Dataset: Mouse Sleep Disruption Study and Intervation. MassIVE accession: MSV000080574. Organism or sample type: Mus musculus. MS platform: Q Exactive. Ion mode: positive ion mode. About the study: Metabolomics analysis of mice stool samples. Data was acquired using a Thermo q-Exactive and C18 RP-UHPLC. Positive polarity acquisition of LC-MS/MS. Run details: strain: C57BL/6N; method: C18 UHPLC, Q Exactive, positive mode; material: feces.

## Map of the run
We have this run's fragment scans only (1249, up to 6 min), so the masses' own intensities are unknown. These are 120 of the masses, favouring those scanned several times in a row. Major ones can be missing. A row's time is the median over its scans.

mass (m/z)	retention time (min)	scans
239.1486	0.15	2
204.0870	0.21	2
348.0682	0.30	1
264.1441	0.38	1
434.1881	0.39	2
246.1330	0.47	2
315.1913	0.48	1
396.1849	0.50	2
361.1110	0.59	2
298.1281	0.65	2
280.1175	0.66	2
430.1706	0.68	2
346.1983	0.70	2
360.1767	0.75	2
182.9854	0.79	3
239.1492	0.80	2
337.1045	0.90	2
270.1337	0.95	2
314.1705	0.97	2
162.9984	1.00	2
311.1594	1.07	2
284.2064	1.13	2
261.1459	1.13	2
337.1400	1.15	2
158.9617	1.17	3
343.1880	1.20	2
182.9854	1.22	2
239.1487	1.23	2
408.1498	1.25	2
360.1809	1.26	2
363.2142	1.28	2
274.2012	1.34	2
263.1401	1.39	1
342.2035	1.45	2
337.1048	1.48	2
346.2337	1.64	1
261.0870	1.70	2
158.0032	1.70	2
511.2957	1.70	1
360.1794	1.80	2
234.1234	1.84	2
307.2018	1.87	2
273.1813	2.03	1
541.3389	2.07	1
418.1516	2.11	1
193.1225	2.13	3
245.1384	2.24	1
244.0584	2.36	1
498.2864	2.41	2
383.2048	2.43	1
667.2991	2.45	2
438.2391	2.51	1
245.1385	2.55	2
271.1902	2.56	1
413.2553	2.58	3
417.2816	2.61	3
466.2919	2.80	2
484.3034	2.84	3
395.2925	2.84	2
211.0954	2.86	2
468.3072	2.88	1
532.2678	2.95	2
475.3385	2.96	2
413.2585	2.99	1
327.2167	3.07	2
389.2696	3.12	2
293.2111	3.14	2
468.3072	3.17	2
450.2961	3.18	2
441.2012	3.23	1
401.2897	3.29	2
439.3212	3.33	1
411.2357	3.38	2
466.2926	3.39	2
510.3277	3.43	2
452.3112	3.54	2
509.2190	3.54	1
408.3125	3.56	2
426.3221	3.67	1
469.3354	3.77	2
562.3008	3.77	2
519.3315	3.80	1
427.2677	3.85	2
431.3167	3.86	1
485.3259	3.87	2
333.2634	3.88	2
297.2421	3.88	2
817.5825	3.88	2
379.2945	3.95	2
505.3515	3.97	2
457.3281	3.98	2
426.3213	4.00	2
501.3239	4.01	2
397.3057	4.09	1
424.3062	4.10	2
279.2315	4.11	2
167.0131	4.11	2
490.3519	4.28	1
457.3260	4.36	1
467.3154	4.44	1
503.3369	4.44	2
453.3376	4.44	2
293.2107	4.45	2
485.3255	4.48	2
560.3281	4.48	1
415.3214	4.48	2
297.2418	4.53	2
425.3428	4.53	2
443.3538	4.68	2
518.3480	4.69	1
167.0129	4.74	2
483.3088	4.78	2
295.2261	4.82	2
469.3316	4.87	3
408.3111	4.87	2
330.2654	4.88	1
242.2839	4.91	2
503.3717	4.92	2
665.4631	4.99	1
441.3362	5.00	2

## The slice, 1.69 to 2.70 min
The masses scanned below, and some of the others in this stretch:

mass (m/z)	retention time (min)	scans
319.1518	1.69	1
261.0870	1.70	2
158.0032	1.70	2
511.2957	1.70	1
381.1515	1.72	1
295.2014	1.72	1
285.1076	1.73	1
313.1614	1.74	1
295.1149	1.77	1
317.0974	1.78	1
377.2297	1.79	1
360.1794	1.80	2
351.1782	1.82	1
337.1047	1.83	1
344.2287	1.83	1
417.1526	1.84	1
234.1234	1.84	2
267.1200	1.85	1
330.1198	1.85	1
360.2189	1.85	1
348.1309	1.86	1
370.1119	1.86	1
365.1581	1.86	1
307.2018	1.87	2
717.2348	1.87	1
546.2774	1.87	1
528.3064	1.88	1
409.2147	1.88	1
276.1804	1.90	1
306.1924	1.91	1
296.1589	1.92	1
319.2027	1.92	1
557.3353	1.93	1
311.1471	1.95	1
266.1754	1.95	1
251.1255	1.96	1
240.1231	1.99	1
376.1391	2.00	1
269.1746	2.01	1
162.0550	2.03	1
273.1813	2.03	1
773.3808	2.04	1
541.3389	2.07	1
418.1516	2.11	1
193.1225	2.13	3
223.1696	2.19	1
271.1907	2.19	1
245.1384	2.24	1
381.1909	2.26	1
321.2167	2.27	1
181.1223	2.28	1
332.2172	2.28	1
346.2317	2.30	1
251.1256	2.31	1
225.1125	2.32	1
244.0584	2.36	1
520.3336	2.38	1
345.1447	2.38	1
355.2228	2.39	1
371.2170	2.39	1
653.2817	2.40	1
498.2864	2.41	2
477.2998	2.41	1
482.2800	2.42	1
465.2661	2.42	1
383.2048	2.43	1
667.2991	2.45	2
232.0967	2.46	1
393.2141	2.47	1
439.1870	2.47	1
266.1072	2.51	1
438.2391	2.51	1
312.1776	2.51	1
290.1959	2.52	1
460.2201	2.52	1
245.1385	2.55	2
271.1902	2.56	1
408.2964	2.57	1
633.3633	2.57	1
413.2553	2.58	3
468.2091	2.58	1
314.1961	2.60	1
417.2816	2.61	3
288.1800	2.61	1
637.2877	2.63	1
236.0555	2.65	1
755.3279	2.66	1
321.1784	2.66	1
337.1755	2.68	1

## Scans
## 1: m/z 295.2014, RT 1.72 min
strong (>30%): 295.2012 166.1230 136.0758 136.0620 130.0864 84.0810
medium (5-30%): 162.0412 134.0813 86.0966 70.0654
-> Tentative composition C16H27N2O3+. (p = 0.76).
Peak assignments:
- 295.2012 C16H27N2O3+ precursor
- 166.1230 C10H16NO+ (C6H11NO2 lost)
- 136.0758 C8H10NO+ (C8H17NO2 lost)
- 134.0813 C5H12NO3+ (C11H15N lost)
- 130.0864 C6H12NO2+ (C10H15NO lost)
- 86.0966 C5H12N+
- 84.0810 C5H10N+
- 70.0654 C4H8N+

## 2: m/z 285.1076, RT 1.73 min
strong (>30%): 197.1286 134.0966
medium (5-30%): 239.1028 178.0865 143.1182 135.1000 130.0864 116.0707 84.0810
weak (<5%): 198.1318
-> Level 4: C12H16N2O6 | [M+H]+.
Peak assignments:
- 239.1028 C11H15N2O4+ (CH2O2 lost)
- 197.1286 C10H17N2O2+ (C2O4 lost)
- 178.0865 C10H12NO2+ (C2H5NO4 lost)
- 134.0966 C9H12N+ (C3H5NO6 lost)
- 130.0864 C6H12NO2+ (C6H5NO4 lost)
- 116.0707 C5H10NO2+ (C7H7NO4 lost)
- 84.0810 C5H10N+

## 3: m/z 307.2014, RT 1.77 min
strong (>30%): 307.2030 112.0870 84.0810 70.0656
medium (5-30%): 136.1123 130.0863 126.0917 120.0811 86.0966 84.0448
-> Likely formula C17H26N2O3 ([M+H]+, ion C17H27N2O3+). A better scan would help confirm this. (p = 0.74).
Peak assignments:
- 307.2030 C17H27N2O3+ precursor
- 136.1123 C9H14N+ (C8H13NO3 lost)
- 130.0863 C6H12NO2+ (C11H15NO lost)
- 126.0917 C7H12NO+ (C10H15NO2 lost)
- 120.0811 C8H10N+ (C9H17NO3 lost)
- 86.0966 C5H12N+
- 84.0810 C5H10N+
- 84.0448 C4H6NO+
- 70.0656 C4H8N+
Ranked candidates for C17H26N2O3 [M+H]+:
- CC(=O)NC(CCCCNCCCc1ccccc1)C(=O)O (in silico), p=0.11
- something else, p=0.89

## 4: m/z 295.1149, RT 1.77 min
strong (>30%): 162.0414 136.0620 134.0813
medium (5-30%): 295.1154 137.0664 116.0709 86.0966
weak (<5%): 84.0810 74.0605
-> Likely formula C11H14N6O4 ([M+H]+, ion C11H15N6O4+). (p = 0.99).
Peak assignments:
- 295.1154 C11H15N6O4+ precursor
- 162.0414 C6H4N5O+ (C5H11NO3 lost)
- 136.0620 C5H6N5+ (C6H9NO4 lost)
- 134.0813 C5H12NO3+ (C6H3N5O lost)
- 116.0709 C5H10NO2+ (C6H5N5O2 lost)
- 86.0966 C5H12N+
- 84.0810 C5H10N+
- 74.0605 C3H8NO+
Ranked candidates for C11H14N6O4 [M+H]+:
- COC(=O)C(NC(=O)Nc1ncnc2nc[nH]c12)C(C)O (in silico), p=0.21
- something else, p=0.79

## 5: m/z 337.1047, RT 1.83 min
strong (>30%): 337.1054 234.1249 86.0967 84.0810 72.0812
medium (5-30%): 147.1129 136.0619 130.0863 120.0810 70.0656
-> Fragments with one fitting formula: 147.1129 C6H15N2O2+, 120.0810 C8H10N+, 86.0967 C5H12N+, 84.0810 C5H10N+, 72.0812 C4H10N+, 70.0656 C4H8N+. Commonly read as 120.0810 (phenylalanine immonium), 86.0967 (leucine or isoleucine immonium), 84.0810 (lysine or pipecolate immonium), though other structures fit.

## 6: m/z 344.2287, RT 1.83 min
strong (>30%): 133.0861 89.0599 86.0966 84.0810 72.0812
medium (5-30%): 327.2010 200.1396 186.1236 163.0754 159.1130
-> Composition C14H34NO8+; not identified further. A better scan would help confirm this. (p = 0.92).
Peak assignments:
- 327.2010 C14H31O8+ (NH3 lost)
- 163.0754 C10H11O2+
- 133.0861 C6H13O3+
- 89.0599 C4H9O2+

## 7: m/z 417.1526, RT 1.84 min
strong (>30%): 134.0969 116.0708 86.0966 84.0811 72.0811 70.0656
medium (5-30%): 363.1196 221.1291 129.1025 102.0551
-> Mass differences fit 3 H2O to 363.1196. Fragments with one fitting formula: 134.0969 C9H12N+, 116.0708 C5H10NO2+, 102.0551 C4H8NO2+, 86.0966 C5H12N+, 84.0811 C5H10N+, 72.0811 C4H10N+, 70.0656 C4H8N+. Commonly read as 86.0966 (leucine or isoleucine immonium), 84.0811 (lysine or pipecolate immonium), 70.0656 (proline immonium), though other structures fit. Ranked ion formulas (unconfirmed): C17H25N2O10+, score 0.09.

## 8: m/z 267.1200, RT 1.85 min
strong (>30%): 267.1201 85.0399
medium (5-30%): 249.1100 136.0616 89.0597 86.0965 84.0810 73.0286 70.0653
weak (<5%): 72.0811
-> Mass differences fit H2O to 249.1100. Ranked ion formulas (unconfirmed): C10H15N6O3+, score 0.84. The first would be C10H14N6O3 as [M+H]+. If C10H15N6O3+: assigned ions: 249.1100 C10H13N6O2+, 136.0616 C5H6N5+, 89.0597 C4H9O2+, 86.0965 C5H12N+, 85.0399 C3H5N2O+, 84.0810 C5H10N+, 73.0286 C3H5O2+, 72.0811 C4H10N+, 70.0653 C4H8N+.

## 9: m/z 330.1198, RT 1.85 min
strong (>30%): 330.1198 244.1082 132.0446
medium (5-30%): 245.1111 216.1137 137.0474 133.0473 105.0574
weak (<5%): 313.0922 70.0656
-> No annotation.

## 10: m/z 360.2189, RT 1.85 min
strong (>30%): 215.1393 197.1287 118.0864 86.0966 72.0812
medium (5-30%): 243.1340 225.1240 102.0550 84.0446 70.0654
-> Tentative composition C21H30NO4+. This spectrum alone may not be enough to confirm it. (p = 0.61).
Peak assignments:
- 118.0864 C5H12NO2+
- 102.0550 C4H8NO2+
- 86.0966 C5H12N+
- 84.0446 C4H6NO+
- 72.0812 C4H10N+
- 70.0654 C4H8N+

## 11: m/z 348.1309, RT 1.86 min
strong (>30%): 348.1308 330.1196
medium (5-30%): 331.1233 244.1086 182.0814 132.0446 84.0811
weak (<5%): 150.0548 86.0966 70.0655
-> Mass differences fit H2O to 330.1196. Fragments with one fitting formula: 86.0966 C5H12N+, 84.0811 C5H10N+, 70.0655 C4H8N+.

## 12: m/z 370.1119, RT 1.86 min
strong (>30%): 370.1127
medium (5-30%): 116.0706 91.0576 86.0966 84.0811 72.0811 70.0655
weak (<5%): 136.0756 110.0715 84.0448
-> Fragments with one fitting formula: 116.0706 C5H10NO2+, 86.0966 C5H12N+, 84.0811 C5H10N+, 84.0448 C4H6NO+, 72.0811 C4H10N+, 70.0655 C4H8N+. Commonly read as 86.0966 (leucine or isoleucine immonium), 84.0811 (lysine or pipecolate immonium), 70.0655 (proline immonium), though other structures fit. Ranked ion formulas (unconfirmed): C20H20NO4S+, score 0.41.

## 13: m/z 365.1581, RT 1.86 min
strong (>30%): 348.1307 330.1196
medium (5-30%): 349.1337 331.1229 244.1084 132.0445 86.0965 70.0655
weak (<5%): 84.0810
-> Tentative composition C15H21N6O5+. (p = 0.71).
Peak assignments:
- 348.1307 C15H18N5O5+ (NH3 lost)
- 330.1196 C15H16N5O4+ (H2O + NH3 lost)
- 244.1084 C13H14N3O2+ (C2H7N3O3 lost)
- 132.0445 C8H6NO+
- 86.0965 C5H12N+
- 70.0655 C4H8N+

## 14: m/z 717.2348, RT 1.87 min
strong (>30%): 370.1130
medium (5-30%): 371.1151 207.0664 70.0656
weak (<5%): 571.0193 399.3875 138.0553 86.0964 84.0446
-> Fragments with one fitting formula: 70.0656 C4H8N+. Ranked ion formulas (unconfirmed): C30H41N2O18+, score 0.10.

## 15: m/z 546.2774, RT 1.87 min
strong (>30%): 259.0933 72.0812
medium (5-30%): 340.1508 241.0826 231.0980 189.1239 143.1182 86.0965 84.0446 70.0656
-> Likely formula C23H39N5O10 ([M+H]+, ion C23H40N5O10+). A better scan would help confirm this. (p = 0.72).
Peak assignments:
- 340.1508 C15H22N3O6+
- 259.0933 C10H15N2O6+
- 241.0826 C10H13N2O5+
- 231.0980 C9H15N2O5+
- 189.1239 C8H17N2O3+
- 143.1182 C7H15N2O+
- 86.0965 C5H12N+
- 84.0446 C4H6NO+
- 72.0812 C4H10N+
- 70.0656 C4H8N+

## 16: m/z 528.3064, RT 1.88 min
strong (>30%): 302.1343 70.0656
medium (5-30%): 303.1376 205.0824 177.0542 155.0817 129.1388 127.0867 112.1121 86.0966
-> Likely formula C24H41N5O8 ([M+H]+, ion C24H42N5O8+). (p = 0.97).
Peak assignments:
- 302.1343 C12H20N3O6+
- 205.0824 C7H13N2O5+
- 177.0542 C10H9O3+
- 155.0817 C7H11N2O2+
- 129.1388 C7H17N2+
- 127.0867 C6H11N2O+
- 112.1121 C7H14N+
- 86.0966 C5H12N+
- 70.0656 C4H8N+

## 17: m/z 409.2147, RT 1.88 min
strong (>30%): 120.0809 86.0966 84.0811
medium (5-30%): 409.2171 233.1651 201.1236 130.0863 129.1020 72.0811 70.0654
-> Fragments with one fitting formula: 120.0809 C8H10N+, 86.0966 C5H12N+, 84.0811 C5H10N+, 72.0811 C4H10N+, 70.0654 C4H8N+. Commonly read as 120.0809 (phenylalanine immonium), 86.0966 (leucine or isoleucine immonium), 84.0811 (lysine or pipecolate immonium), though other structures fit. Ranked ion formulas (unconfirmed): C21H33N2O4S+, score 0.15.

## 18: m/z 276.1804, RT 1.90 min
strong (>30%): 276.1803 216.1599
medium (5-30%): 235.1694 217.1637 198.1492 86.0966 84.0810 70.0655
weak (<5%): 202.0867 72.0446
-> Likely formula C13H25NO5 ([M+H]+, ion C13H26NO5+). (p = 0.92).
Peak assignments:
- 276.1803 C13H26NO5+ precursor
- 216.1599 C11H22NO3+ (C2H4O2 lost)
- 198.1492 C11H20NO2+ (C2H6O3 lost)
- 86.0966 C5H12N+ (C8H14O5 lost)
- 84.0810 C5H10N+ (C8H16O5 lost)
- 70.0655 C4H8N+

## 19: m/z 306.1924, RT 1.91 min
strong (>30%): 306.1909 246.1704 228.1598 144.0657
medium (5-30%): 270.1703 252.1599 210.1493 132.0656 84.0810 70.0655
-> Likely formula C14H27NO6 ([M+H]+, ion C14H28NO6+). (p = 0.85).
Peak assignments:
- 306.1909 C14H28NO6+ precursor
- 270.1703 C14H24NO4+ (2 H2O lost)
- 252.1599 C14H22NO3+ (3 H2O lost)
- 246.1704 C12H24NO4+ (C2H4O2 lost)
- 228.1598 C12H22NO3+ (C2H6O3 lost)
- 210.1493 C12H20NO2+
- 144.0657 C6H10NO3+ (C8H18O3 lost)
- 132.0656 C5H10NO3+ (C9H18O3 lost)
- 84.0810 C5H10N+
- 70.0655 C4H8N+

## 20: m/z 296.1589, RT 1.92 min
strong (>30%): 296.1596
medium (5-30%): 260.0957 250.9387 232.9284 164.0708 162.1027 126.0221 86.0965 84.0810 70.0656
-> Tentative composition C14H22N3O4+. A better scan would help confirm this. (p = 0.87).
Peak assignments:
- 296.1596 C14H22N3O4+ precursor
- 164.0708 C9H10NO2+ (C5H12N2O2 lost)
- 162.1027 C9H12N3+ (C5H10O4 lost)
- 86.0965 C5H12N+
- 84.0810 C5H10N+
- 70.0656 C4H8N+
Ranked candidates for C14H18N2O4 [M+NH4]+:
- tyrosyl-proline, NC(Cc1ccc(O)cc1)C(=O)N1CCCC1C(=O)O, p=0.12
- prolyltyrosine, O=C(O)C(Cc1ccc(O)cc1)NC(=O)C1CCCN1, p=0.04
- something else, p=0.84

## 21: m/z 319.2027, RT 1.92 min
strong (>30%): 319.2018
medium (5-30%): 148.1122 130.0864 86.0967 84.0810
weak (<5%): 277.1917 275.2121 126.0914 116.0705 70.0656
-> Mass differences fit C2H2O to 277.1917, CO2 to 275.2121. Ranked ion formulas (unconfirmed): C18H27N2O3+, score 0.84. The first would be C18H26N2O3 as [M+H]+. If C18H27N2O3+: assigned ions: 277.1917 C16H25N2O2+, 275.2121 C17H27N2O+, 148.1122 C10H14N+, 130.0864 C6H12NO2+, 126.0914 C7H12NO+, 116.0705 C5H10NO2+, 86.0967 C5H12N+, 84.0810 C5H10N+, 70.0656 C4H8N+.

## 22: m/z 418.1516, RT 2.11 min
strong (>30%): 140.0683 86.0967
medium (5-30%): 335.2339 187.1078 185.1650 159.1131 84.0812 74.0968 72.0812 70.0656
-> Fragments with one fitting formula: 159.1131 C7H15N2O2+, 86.0967 C5H12N+, 84.0812 C5H10N+, 74.0968 C4H12N+, 72.0812 C4H10N+, 70.0656 C4H8N+. Commonly read as 86.0967 (leucine or isoleucine immonium), though other structures fit.

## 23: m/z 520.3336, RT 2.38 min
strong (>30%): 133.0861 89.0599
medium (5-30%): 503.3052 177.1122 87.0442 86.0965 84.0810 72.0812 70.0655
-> Composition C22H50NO12+; not identified further. (p = 0.98). Class: Organooxygen compounds.
Peak assignments:
- 503.3052 C22H47O12+ (NH3 lost)
- 177.1122 C8H17O4+
- 133.0861 C6H13O3+
- 89.0599 C4H9O2+
- 87.0442 C4H7O2+

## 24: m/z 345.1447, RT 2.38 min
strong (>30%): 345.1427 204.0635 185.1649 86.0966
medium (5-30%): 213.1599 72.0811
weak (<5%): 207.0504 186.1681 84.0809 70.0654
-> Composition C18H21N2O5+; not identified further. This ion alone may not settle the call.

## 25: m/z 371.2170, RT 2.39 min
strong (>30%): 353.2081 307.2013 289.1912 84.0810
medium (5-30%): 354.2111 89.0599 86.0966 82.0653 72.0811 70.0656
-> Tentative composition C18H31N2O6+. (p = 0.77).
Peak assignments:
- 353.2081 C18H29N2O5+ (H2O lost)
- 307.2013 C17H27N2O3+ (CH2O2 + H2O lost)
- 289.1912 C17H25N2O2+
- 89.0599 C4H9O2+
- 86.0966 C5H12N+
- 84.0810 C5H10N+
- 82.0653 C5H8N+
- 72.0811 C4H10N+
- 70.0656 C4H8N+

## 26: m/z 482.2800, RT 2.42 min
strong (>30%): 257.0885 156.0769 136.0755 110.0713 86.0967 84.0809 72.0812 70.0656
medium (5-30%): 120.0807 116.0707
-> Fragments with one fitting formula: 120.0807 C8H10N+, 116.0707 C5H10NO2+, 86.0967 C5H12N+, 84.0809 C5H10N+, 72.0812 C4H10N+, 70.0656 C4H8N+. Commonly read as 86.0967 (leucine or isoleucine immonium), 84.0809 (lysine or pipecolate immonium), 70.0656 (proline immonium), though other structures fit.

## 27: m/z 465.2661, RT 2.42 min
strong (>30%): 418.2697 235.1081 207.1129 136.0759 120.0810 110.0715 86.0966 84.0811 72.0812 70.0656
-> Likely formula C21H38N4O6 ([M+Na]+, ion C21H38N4NaO6+). This ion alone may not settle the call. (p = 0.72).
Peak assignments:
- 235.1081 C12H15N2O3+
- 207.1129 C11H15N2O2+
- 136.0759 C8H10NO+
- 120.0810 C8H10N+
- 110.0715 C5H8N3+
- 86.0966 C5H12N+
- 84.0811 C5H10N+
- 72.0812 C4H10N+
- 70.0656 C4H8N+

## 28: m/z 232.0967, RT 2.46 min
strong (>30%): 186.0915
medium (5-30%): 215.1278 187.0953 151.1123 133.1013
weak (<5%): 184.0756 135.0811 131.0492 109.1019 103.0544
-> Composition C13H14NO3+; not identified further. (p = 0.99).
Peak assignments:
- 186.0915 C12H12NO+ (CH2O2 lost)
- 184.0756 C12H10NO+ (CH4O2 lost)
- 133.1013 C10H13+ (C3HNO3 lost)
- 131.0492 C9H7O+ (C4H7NO2 lost)
- 103.0544 C8H7+ (C5H7NO3 lost)
Ranked candidates for C13H13NO3 [M+H]+:
- O=C(O)C(Cc1ccccc1)N1CC=CC1=O (in silico), p=0.08
- 2-(furan-2-ylamino)-3-phenylpropanoic acid, O=C(O)C(Cc1ccccc1)Nc1ccco1, p=0.04
- something else, p=0.88

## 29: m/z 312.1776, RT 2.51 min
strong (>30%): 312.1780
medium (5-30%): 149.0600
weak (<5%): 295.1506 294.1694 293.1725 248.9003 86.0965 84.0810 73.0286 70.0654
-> Likely formula C14H27NO5 ([M+Na]+, ion C14H27NNaO5+). This ion alone may not settle the call. (p = 0.91).
Peak assignments:
- 312.1780 C14H27NNaO5+ precursor
- 295.1506 C14H24NaO5+ (NH3 lost)
- 294.1694 C14H25NNaO4+ (H2O lost)
- 149.0600 C9H9O2+
- 86.0965 C5H12N+
- 84.0810 C5H10N+
- 73.0286 C3H5O2+
- 70.0654 C4H8N+

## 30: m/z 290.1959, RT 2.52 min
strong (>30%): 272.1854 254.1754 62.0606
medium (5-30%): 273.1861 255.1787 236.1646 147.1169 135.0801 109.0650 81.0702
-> Elutes with scan 29, and the two masses fit one molecule, C14H27NO5, as [M+Na]+ there and [M+H]+ here. The ion is then C14H28NO5+.
Peak assignments:
- 272.1854 C14H26NO4+ (H2O lost)
- 254.1754 C14H24NO3+ (2 H2O lost)
- 236.1646 C14H22NO2+ (3 H2O lost)
- 147.1169 C11H15+
- 135.0801 C9H11O+
- 109.0650 C7H9O+
- 81.0702 C6H9+
- 62.0606 C2H8NO+

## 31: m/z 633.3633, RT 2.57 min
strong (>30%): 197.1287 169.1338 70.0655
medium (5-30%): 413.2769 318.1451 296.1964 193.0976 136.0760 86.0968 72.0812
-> Likely formula C31H48N6O8 ([M+H]+, ion C31H49N6O8+). (p = 0.95). Class: Polypeptides.
Peak assignments:
- 413.2769 C20H37N4O5+
- 318.1451 C16H20N3O4+
- 296.1964 C15H26N3O3+
- 197.1287 C10H17N2O2+
- 193.0976 C10H13N2O2+
- 169.1338 C9H17N2O+
- 136.0760 C8H10NO+
- 86.0968 C5H12N+
- 72.0812 C4H10N+
- 70.0655 C4H8N+
Ranked candidates for C31H48N6O8 [M+H]+:
- CC(C)C(NC(=O)C(NC(=O)C(NC(=O)C1CCCN1C(=O)C(Cc1ccc(O)cc1)NC(=O)CN)C(C)C)C(C)C)C(=O)O (in silico), p=0.22
- something else, p=0.78

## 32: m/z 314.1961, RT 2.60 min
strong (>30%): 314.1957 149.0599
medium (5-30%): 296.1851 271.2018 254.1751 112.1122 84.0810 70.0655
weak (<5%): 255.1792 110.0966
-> Formula only (level 4): C16H27NO5, [M+H]+.
Peak assignments:
- 314.1957 C16H28NO5+ precursor
- 296.1851 C16H26NO4+ (H2O lost)
- 254.1751 C14H24NO3+ (C2H4O2 lost)
- 149.0599 C9H9O2+
- 112.1122 C7H14N+
- 110.0966 C7H12N+
- 84.0810 C5H10N+
- 70.0655 C4H8N+

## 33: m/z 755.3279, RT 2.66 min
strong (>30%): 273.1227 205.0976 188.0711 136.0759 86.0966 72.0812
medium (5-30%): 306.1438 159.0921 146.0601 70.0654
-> Tentative composition C36H47N6O12+. (p = 0.70).
Peak assignments:
- 273.1227 C15H17N2O3+
- 205.0976 C11H13N2O2+
- 188.0711 C11H10NO2+
- 159.0921 C10H11N2+
- 146.0601 C9H8NO+
- 136.0759 C8H10NO+
- 86.0966 C5H12N+
- 72.0812 C4H10N+
- 70.0654 C4H8N+

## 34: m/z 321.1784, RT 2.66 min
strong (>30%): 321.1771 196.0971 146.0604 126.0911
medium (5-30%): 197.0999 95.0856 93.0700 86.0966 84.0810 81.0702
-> Fragments with one fitting formula: 95.0856 C7H11+, 93.0700 C7H9+, 86.0966 C5H12N+, 84.0810 C5H10N+, 81.0702 C6H9+. Commonly read as 86.0966 (leucine or isoleucine immonium), 84.0810 (lysine or pipecolate immonium), though other structures fit.

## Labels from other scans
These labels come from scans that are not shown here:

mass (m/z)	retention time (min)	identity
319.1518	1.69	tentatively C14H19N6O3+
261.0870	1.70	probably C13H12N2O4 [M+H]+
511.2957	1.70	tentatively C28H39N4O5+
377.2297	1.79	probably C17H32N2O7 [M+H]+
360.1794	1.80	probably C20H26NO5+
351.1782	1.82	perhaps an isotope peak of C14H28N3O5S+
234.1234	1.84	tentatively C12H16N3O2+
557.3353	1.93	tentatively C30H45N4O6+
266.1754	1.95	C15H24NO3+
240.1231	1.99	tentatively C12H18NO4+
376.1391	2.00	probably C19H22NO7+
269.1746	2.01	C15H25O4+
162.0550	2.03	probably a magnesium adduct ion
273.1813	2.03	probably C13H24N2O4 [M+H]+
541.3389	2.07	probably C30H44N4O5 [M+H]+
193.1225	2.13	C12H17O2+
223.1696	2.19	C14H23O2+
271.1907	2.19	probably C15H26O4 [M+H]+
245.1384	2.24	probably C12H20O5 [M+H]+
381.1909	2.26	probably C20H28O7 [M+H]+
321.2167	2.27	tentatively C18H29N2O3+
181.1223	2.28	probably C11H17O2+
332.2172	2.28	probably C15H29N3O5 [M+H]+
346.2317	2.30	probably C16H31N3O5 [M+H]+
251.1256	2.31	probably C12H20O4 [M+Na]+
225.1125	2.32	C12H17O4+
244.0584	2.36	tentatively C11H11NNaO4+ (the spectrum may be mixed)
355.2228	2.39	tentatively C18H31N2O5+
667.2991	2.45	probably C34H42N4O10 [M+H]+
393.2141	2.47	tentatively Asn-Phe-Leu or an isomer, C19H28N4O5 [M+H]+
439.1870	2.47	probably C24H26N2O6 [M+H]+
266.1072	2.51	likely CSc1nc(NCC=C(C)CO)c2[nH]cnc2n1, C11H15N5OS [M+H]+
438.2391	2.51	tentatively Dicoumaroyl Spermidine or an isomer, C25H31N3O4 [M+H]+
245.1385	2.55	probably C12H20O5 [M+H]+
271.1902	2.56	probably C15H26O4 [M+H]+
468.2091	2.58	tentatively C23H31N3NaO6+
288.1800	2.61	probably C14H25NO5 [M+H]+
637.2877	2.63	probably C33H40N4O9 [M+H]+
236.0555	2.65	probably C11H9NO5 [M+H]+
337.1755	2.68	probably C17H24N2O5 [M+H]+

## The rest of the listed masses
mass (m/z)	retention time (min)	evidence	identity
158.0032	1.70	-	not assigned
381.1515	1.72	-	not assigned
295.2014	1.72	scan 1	tentatively C16H27N2O3+
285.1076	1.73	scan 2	probably C12H16N2O6 [M+H]+
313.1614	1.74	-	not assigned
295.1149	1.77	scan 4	probably C11H14N6O4 [M+H]+
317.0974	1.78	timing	probably [M+Na]+ of the molecule that gives 295.1149 (C11H14N6O4)
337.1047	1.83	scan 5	not assigned
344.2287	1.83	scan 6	probably C14H34NO8+
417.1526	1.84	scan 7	not assigned
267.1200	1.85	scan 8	not assigned
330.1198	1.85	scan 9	not assigned
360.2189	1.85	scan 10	tentatively C21H30NO4+
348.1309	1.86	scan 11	not assigned
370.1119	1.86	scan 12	not assigned
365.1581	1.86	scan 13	tentatively C15H21N6O5+
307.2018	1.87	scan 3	probably C17H26N2O3 [M+H]+
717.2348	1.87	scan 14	not assigned
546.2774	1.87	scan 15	probably C23H39N5O10 [M+H]+
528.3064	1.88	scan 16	probably C24H41N5O8 [M+H]+
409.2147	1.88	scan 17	not assigned
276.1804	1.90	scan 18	probably C13H25NO5 [M+H]+
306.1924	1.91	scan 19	probably C14H27NO6 [M+H]+
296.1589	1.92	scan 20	tentatively C14H22N3O4+
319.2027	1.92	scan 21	not assigned
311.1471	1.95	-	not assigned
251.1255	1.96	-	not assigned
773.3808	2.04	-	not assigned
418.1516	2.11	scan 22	not assigned
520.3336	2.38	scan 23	C22H50NO12+
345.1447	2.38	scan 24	probably C18H21N2O5+
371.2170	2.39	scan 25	tentatively C18H31N2O6+
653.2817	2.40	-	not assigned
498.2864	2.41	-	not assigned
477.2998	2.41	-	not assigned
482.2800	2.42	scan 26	not assigned
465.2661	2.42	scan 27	probably C21H38N4O6 [M+Na]+
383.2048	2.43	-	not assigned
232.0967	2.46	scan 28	C13H14NO3+
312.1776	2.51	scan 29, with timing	probably [M+Na]+ of the molecule that gives 290.1959 (C14H27NO5)
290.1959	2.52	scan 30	probably C14H27NO5 [M+H]+
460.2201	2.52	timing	probably [M+Na]+ of the molecule that gives 438.2391 (tentatively Dicoumaroyl Spermidine or an isomer)
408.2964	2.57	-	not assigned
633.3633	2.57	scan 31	probably C31H48N6O8 [M+H]+
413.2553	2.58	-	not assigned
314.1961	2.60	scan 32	probably C16H27NO5 [M+H]+
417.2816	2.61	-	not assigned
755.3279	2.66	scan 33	tentatively C36H47N6O12+
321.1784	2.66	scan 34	not assigned

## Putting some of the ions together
- At 1.77 min, 2 masses probably come from one molecule, C11H14N6O4: 295.1149 [M+H]+ and 317.0974 [M+Na]+.
- At 2.51 min, 2 masses probably come from one molecule, tentatively Dicoumaroyl Spermidine or an isomer (C25H31N3O4): 438.2391 [M+H]+ and 460.2201 [M+Na]+.
- At 2.52 min, 2 masses probably come from one molecule, C14H27NO5: 290.1959 [M+H]+ and 312.1776 [M+Na]+.